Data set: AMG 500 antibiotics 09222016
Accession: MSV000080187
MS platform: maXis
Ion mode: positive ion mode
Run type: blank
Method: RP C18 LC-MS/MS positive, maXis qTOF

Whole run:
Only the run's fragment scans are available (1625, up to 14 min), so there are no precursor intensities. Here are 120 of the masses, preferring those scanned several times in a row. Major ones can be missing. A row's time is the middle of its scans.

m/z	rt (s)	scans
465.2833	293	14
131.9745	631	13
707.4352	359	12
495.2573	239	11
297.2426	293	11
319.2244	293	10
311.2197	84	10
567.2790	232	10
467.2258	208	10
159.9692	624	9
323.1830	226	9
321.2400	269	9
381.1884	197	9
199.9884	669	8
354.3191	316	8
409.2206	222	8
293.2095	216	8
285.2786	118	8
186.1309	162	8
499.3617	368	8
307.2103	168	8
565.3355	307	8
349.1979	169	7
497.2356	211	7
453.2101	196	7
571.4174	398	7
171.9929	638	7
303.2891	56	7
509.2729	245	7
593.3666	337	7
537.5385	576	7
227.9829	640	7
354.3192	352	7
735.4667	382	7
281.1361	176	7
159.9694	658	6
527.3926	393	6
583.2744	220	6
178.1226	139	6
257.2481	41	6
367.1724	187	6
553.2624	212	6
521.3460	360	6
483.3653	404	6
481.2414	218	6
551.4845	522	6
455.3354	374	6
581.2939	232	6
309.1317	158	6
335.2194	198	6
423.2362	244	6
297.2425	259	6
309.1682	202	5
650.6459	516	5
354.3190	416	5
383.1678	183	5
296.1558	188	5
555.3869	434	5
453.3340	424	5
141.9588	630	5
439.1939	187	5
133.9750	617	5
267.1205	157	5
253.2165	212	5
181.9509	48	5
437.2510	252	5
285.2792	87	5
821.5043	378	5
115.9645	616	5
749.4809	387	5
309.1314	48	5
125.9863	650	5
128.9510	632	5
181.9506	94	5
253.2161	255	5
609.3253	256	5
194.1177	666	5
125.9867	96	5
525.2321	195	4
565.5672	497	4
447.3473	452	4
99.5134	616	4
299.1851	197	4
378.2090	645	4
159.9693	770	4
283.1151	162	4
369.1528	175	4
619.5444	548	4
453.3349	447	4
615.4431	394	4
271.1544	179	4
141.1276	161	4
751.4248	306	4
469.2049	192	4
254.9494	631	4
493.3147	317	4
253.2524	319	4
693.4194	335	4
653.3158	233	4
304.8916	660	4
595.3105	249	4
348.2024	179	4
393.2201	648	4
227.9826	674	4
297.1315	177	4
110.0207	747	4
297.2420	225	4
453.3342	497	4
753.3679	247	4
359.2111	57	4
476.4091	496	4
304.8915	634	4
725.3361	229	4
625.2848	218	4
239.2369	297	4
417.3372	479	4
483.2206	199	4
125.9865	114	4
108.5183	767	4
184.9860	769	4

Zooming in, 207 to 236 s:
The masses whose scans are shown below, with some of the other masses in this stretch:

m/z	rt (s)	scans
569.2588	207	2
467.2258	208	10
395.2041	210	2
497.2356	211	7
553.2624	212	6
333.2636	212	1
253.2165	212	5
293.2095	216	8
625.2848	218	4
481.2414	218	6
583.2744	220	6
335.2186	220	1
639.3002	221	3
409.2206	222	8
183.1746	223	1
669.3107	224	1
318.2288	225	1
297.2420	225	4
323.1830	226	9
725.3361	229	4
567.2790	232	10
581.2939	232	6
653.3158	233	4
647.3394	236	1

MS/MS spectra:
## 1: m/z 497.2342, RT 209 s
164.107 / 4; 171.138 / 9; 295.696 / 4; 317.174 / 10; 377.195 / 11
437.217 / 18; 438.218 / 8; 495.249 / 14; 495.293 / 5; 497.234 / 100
Formula: undetermined. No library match.

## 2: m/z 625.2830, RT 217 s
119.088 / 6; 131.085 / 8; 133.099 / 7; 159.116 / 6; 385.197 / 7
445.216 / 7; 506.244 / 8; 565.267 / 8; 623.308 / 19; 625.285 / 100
Fragments: 565.267 C29H41O11+, 385.197 C21H30NaO5+, 159.116 C12H15+, 131.085 C10H11+. Best ion formula, uncertain: C29H46NaO13+.

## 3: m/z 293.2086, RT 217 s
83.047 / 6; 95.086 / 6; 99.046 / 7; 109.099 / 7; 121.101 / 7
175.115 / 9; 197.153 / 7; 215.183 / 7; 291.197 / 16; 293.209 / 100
By mass alone: 95.086 C7H11+. Formula: undetermined. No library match.

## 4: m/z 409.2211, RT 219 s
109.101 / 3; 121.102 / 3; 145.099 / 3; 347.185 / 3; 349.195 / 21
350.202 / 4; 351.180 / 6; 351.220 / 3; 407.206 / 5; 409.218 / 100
Best ion formula, uncertain: C20H34NaO7+. A better scan would help confirm this.

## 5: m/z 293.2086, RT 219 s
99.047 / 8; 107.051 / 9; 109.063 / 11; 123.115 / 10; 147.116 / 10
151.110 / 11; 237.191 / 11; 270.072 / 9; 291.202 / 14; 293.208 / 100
Best ion formula, uncertain: C16H30NaO3+. This ion alone may not settle the call.

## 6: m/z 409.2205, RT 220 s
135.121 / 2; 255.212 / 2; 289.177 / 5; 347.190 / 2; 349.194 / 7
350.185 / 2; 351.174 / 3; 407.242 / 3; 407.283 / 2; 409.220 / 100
Best ion formula, uncertain: C20H34NaO7+. A better scan would help confirm this.

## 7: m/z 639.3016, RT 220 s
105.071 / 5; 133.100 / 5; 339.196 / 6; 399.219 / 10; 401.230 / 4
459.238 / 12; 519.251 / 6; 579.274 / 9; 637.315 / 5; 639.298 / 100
Neutral losses: C6H12O6 to 459.238. Best ion formula, uncertain: C30H48NaO13+. A better scan would help confirm this.

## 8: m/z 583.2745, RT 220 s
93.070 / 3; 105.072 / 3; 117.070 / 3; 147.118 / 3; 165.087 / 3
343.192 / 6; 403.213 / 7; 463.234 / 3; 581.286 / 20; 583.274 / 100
Neutral losses: C6H12O6 to 403.213. Best ion formula, uncertain: C27H44NaO12+. A better scan would help confirm this.

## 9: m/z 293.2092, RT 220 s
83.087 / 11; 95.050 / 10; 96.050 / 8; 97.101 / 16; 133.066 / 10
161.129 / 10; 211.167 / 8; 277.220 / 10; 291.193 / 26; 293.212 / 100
Best ion formula, uncertain: C18H29O3+. A better scan would help confirm this.

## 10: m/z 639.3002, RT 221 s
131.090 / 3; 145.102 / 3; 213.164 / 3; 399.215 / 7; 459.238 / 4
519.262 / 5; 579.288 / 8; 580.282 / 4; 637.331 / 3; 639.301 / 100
Neutral losses: C6H12O6 to 459.238. Best ion formula, uncertain: C30H48NaO13+. A better scan would help confirm this.

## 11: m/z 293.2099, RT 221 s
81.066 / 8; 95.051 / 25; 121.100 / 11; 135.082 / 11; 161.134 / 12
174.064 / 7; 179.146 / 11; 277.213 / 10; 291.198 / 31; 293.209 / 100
Formula: undetermined. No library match.

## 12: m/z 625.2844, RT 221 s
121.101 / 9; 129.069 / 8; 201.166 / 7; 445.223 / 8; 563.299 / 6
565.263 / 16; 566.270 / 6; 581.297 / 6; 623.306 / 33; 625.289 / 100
Neutral losses: C2H4O2 to 565.263, C6H12O6 to 445.223. By mass alone: 129.069 C10H9+, 121.101 C9H13+. Formula: undetermined. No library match.

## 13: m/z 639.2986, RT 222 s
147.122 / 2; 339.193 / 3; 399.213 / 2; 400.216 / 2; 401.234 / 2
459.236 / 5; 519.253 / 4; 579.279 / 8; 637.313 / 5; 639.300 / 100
Neutral losses: C2H4O2 to 579.279, C6H12O6 to 459.236. Assigned product ions: 519.253 C26H40NaO9+, 459.236 C24H36NaO7+, 399.213 C22H32NaO5+. Best ion formula, uncertain: C30H48NaO13+.

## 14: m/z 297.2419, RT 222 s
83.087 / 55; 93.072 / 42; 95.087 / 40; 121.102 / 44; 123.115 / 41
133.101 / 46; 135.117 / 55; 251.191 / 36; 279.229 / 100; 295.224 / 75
Composition C18H33O3+; not identified further. A better scan would help confirm this.

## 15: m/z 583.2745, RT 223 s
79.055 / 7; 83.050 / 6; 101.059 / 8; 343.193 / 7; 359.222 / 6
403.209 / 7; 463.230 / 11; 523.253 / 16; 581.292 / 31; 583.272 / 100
Neutral losses: C2H4O2 to 523.253, C6H12O6 to 403.209. Assigned product ions: 523.253 C27H39O10+, 463.230 C25H35O8+, 101.059 C5H9O2+. Best ion formula, uncertain: C29H43O12+.

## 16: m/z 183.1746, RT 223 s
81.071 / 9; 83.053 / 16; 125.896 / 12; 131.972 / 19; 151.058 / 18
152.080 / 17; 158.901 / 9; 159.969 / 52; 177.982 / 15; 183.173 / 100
By mass alone: 81.071 C6H9+. Formula: undetermined. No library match.

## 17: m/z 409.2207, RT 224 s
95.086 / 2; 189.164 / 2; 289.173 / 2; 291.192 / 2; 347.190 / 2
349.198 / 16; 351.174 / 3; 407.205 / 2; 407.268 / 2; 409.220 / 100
Neutral losses: C2H4O2 to 349.198. Best ion formula, uncertain: C20H34NaO7+. A better scan would help confirm this.

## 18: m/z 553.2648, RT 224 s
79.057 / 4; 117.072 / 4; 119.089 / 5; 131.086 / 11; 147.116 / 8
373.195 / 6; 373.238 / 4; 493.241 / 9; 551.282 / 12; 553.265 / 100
Neutral losses: C2H4O2 to 493.241. Best ion formula, uncertain: C26H42NaO11+. A better scan would help confirm this.

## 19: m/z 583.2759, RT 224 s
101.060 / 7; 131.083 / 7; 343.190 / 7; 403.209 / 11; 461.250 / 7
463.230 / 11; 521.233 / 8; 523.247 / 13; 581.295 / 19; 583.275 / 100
Best ion formula, uncertain: C27H44NaO12+. A better scan would help confirm this.

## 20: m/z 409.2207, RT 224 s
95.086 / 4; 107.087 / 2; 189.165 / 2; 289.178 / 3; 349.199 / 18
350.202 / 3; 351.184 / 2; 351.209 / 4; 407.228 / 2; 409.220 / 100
Neutral losses: C2H4O2 to 349.199. Best ion formula, uncertain: C20H34NaO7+. A better scan would help confirm this.

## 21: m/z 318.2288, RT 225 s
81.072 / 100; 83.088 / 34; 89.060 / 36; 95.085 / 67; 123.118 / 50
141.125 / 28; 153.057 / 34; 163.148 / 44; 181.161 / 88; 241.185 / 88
Best ion formula, uncertain: C16H32NO5+. This ion alone may not settle the call. Some main peaks are unassigned, so the spectrum may be mixed.

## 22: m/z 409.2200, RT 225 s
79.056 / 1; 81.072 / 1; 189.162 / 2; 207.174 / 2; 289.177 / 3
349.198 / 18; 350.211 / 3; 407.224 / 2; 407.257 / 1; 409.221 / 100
Neutral losses: C2H4O2 to 349.198. Best ion formula, uncertain: C20H34NaO7+.

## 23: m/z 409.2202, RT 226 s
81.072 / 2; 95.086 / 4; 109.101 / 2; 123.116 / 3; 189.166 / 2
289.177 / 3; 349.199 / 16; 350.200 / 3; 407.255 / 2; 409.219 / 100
Neutral losses: C2H4O2 to 349.199. Assigned ions: 289.177 C16H26NaO3+, 123.116 C9H15+, 109.101 C8H13+, 95.086 C7H11+. Best ion formula, uncertain: C20H34NaO7+.

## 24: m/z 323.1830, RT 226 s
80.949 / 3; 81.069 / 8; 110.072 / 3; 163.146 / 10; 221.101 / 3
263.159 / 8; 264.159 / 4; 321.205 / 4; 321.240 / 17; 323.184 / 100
Best ion formula, uncertain: C16H28NaO5+. A better scan would help confirm this.

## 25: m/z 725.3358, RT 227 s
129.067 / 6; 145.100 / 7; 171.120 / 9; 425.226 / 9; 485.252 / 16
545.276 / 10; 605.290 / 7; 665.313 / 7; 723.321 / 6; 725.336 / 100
Neutral losses: C2H4O2 to 665.313. Best ion formula, uncertain: C34H54NaO15+. A better scan would help confirm this.

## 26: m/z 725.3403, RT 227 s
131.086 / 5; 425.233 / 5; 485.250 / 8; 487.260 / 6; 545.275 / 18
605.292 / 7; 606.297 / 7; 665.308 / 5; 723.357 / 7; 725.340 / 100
Neutral losses: C6H12O6 to 545.275. Best ion formula, uncertain: C34H54NaO15+. A better scan would help confirm this.

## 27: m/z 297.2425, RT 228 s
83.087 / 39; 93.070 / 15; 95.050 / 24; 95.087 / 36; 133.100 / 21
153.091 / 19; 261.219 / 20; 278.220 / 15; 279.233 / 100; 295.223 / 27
Fragments: 279.233 C18H31O2+, 153.091 C9H13O2+, 133.100 C10H13+, 95.050 C6H7O+. Composition C18H33O3+; not identified further.

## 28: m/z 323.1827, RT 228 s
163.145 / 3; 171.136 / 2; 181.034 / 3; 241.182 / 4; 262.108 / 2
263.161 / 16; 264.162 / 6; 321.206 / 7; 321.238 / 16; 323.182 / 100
Neutral losses: C2H4O2 to 263.161. Best ion formula, uncertain: C16H28NaO5+.

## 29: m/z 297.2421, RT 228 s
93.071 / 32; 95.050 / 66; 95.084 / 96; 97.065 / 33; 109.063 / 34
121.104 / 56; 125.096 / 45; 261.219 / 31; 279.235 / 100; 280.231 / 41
Neutral losses: 2 H2O to 261.219. Composition C18H33O3+; not identified further. A better scan would help confirm this.

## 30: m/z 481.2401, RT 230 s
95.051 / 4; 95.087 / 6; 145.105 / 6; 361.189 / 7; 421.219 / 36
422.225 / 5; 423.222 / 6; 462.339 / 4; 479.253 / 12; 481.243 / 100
Neutral losses: C2H4O2 to 421.219. Formula: undetermined. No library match.

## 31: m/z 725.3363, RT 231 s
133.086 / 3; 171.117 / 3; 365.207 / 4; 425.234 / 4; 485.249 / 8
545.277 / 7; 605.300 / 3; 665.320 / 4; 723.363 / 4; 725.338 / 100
Best ion formula, uncertain: C34H54NaO15+. A better scan would help confirm this.

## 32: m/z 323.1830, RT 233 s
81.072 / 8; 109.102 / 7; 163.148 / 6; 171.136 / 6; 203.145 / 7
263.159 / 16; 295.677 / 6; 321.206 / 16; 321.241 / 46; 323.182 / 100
Best ion formula, uncertain: C16H28NaO5+. A better scan would help confirm this.

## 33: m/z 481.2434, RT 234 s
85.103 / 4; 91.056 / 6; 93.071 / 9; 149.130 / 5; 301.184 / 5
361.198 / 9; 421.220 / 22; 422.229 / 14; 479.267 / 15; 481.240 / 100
Neutral losses: C2H4O2 to 421.220. Formula: undetermined. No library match.

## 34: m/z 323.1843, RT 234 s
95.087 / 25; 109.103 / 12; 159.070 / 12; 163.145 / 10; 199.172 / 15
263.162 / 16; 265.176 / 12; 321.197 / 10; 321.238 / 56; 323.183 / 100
Neutral losses: C2H4O2 to 263.162. Formula: undetermined. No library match.

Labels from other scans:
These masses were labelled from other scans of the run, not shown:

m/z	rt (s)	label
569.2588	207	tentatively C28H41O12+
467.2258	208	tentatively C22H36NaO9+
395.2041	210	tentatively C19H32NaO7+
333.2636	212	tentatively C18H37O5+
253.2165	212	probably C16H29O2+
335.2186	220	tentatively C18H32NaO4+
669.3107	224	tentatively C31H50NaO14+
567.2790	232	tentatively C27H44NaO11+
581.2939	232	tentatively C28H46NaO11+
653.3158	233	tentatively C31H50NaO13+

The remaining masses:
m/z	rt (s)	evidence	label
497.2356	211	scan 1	unknown
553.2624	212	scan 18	tentatively C26H42NaO11+
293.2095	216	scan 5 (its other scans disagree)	tentatively C16H30NaO3+
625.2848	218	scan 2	tentatively C29H46NaO13+
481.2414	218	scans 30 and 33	unknown
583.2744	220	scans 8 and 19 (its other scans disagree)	tentatively C27H44NaO12+
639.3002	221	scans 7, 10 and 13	tentatively C30H48NaO13+
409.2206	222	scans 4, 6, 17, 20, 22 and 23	tentatively C20H34NaO7+
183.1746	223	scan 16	unknown
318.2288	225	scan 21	tentatively C16H32NO5+ (the spectrum may be mixed)
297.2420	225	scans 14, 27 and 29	probably C18H33O3+
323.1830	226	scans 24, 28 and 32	tentatively C16H28NaO5+
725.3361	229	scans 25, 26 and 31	tentatively C34H54NaO15+
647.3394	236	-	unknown